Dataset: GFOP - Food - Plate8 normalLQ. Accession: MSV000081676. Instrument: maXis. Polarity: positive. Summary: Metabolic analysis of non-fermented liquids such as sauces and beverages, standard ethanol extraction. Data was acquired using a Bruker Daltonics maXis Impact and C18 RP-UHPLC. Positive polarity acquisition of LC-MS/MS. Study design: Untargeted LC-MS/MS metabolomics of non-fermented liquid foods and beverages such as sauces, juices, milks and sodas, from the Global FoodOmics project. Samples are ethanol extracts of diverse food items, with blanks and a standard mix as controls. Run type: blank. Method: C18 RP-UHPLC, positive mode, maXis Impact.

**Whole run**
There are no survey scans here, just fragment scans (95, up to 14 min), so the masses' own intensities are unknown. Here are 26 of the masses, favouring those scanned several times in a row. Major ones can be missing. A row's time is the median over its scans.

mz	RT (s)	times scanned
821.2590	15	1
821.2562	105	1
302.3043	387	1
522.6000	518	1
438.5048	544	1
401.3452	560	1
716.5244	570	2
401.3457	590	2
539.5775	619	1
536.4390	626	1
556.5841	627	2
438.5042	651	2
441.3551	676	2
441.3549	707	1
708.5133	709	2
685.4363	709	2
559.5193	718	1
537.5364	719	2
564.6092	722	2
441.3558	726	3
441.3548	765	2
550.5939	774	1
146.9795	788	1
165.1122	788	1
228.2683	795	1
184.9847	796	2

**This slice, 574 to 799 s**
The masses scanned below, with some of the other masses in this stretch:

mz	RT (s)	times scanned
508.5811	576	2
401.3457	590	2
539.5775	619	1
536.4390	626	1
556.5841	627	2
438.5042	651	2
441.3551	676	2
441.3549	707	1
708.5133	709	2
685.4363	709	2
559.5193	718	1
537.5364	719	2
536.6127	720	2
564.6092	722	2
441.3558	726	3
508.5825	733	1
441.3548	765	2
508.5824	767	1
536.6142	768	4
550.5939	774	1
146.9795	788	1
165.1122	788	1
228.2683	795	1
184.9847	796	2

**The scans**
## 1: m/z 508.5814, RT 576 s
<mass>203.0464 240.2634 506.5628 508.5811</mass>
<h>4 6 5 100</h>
Tentative composition C35H74N+.

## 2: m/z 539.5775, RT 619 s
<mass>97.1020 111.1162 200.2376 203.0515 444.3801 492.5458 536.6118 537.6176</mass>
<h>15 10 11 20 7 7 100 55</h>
Fragments with one fitting formula: 111.1162 C8H15+, 97.1020 C7H13+. No formula scored well. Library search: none.

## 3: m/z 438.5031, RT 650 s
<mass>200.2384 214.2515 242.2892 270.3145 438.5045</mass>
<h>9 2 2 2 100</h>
Assigned product ions: 270.3145 C18H40N+, 200.2384 C13H30N+. Tentative composition C30H64N+. Confidence 0.88. Class: Organonitrogen compounds.

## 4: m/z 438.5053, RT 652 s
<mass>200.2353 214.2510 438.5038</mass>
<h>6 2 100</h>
Tentative composition C30H64N+. A better scan would help confirm this.

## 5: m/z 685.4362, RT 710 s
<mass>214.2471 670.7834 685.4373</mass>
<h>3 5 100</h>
Tentative composition C42H63NaO4P+. Another ion of the same compound would help confirm this.

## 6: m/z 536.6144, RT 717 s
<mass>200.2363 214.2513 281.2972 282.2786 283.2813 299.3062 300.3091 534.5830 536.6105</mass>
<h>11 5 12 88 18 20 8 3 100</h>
Tentative composition C37H78N+. Much of the strong signal is not assigned to this ion.

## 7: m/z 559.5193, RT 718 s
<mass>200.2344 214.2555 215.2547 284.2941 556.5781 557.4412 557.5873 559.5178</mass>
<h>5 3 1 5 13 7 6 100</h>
The ion is C34H68N2NaO2+. Another ion of the same compound would help confirm this.

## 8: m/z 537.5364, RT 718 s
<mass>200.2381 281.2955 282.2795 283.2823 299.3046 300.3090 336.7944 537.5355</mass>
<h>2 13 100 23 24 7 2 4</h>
Peaks explained: 299.3046 C18H39N2O+, 282.2795 C18H36NO+, 281.2955 C18H37N2+. Tentatively N-[2-(hexadecanoylamino)ethyl]hexadecanamide, CCCCCCCCCCCCCCCC(=O)NCCNC(=O)CCCCCCCCCCCCCCC or a related isomer (C34H68N2O2, [M+H]+). Confidence 0.68.

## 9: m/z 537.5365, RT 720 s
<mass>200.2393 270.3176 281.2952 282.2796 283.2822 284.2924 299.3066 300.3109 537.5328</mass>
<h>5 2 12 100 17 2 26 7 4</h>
Fragment formulas: 299.3066 C18H39N2O+, 282.2796 C18H36NO+, 281.2952 C18H37N2+. Tentatively N-[2-(hexadecanoylamino)ethyl]hexadecanamide, CCCCCCCCCCCCCCCC(=O)NCCNC(=O)CCCCCCCCCCCCCCC or a related isomer (C34H68N2O2, [M+H]+). Confidence 0.68.

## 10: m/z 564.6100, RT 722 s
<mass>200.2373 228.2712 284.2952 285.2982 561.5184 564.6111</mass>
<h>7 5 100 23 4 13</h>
Candidate ion formulas, none certain: C38H78NO+ 0.12. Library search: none.

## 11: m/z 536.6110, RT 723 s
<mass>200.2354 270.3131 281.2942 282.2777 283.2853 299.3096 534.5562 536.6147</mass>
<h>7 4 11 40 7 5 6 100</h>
Tentative composition C37H78N+.

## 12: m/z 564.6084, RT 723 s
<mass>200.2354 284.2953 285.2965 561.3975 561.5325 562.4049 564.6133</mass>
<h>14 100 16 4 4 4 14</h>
Tentative composition C38H78NO+. Confidence 0.59.

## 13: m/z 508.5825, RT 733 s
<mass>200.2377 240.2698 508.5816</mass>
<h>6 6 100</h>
Tentative composition C35H74N+. Confidence 0.75.

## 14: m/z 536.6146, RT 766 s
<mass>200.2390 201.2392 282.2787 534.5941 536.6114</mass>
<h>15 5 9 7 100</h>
Tentative composition C37H78N+. A better scan would help confirm this.

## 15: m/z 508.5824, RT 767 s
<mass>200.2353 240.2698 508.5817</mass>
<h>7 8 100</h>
Tentative composition C35H74N+. Confidence 0.75.

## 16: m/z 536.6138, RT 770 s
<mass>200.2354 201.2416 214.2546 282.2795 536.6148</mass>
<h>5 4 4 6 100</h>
Tentative composition C37H78N+.

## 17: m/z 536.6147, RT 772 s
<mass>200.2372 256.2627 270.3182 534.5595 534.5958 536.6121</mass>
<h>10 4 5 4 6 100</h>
Tentative composition C37H78N+.

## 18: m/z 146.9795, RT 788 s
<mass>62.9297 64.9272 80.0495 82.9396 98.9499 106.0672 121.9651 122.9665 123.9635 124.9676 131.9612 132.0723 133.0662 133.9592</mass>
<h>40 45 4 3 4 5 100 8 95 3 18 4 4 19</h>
Reads as inorganic or metal-containing ion. Confidence 0.80.

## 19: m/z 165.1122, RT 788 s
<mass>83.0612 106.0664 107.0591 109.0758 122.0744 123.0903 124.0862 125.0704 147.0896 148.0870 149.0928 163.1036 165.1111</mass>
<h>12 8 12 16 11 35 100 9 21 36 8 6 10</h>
Fragments with one fitting formula: 124.0862 C6H10N3+, 109.0758 C6H9N2+, 83.0612 C4H7N2+. No formula scored well. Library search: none.

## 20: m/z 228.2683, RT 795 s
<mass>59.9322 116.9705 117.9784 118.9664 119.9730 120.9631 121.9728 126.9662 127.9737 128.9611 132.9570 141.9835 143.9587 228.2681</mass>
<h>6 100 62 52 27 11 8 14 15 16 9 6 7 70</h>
Reads as inorganic or metal-containing ion. Confidence 0.80.

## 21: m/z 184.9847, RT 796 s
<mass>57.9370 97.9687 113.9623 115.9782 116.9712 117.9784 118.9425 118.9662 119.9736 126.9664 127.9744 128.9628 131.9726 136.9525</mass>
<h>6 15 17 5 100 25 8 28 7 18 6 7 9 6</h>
Reads as inorganic or metal-containing ion. Confidence 0.80.

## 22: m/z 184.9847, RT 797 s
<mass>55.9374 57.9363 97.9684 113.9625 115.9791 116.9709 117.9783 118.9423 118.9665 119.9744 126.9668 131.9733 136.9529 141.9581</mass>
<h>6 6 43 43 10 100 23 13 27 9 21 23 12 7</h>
Reads as inorganic or metal-containing ion. Confidence 0.80.

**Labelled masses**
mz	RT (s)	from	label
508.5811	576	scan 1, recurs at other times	tentatively C35H74N+ (perhaps background, or a peak's tail)
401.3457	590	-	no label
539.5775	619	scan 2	no label
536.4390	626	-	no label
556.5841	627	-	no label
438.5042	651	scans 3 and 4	tentatively C30H64N+
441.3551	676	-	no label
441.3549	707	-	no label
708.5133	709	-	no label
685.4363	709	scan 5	tentatively C42H63NaO4P+
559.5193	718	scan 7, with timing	probably [M+Na]+ of the molecule that gives 537.5364 (tentatively N-[2-(hexadecanoylamino)ethyl]hexadecanamide or an isomer), usually a lab contaminant
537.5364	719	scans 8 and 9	tentatively N-[2-(hexadecanoylamino)ethyl]hexadecanamide or an isomer, C34H68N2O2 [M+H]+, usually a lab contaminant
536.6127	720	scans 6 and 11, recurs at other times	tentatively C37H78N+ (the spectrum may be mixed) (perhaps background, or a peak's tail)
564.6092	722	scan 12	tentatively C38H78NO+
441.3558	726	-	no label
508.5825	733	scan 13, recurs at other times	tentatively C35H74N+ (perhaps background, or a peak's tail)
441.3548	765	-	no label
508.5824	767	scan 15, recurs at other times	tentatively C35H74N+ (perhaps background, or a peak's tail)
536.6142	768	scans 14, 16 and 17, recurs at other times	tentatively C37H78N+ (perhaps background, or a peak's tail)
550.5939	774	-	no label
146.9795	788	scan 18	probably an inorganic or metal-containing ion
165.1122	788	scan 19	no label
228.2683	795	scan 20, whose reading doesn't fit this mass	no label
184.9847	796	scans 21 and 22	probably an inorganic or metal-containing ion

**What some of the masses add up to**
- At 719 s, 2 masses probably come from one molecule, tentatively N-[2-(hexadecanoylamino)ethyl]hexadecanamide or an isomer (C34H68N2O2), usually a lab contaminant: 537.5364 [M+H]+ and 559.5193 [M+Na]+.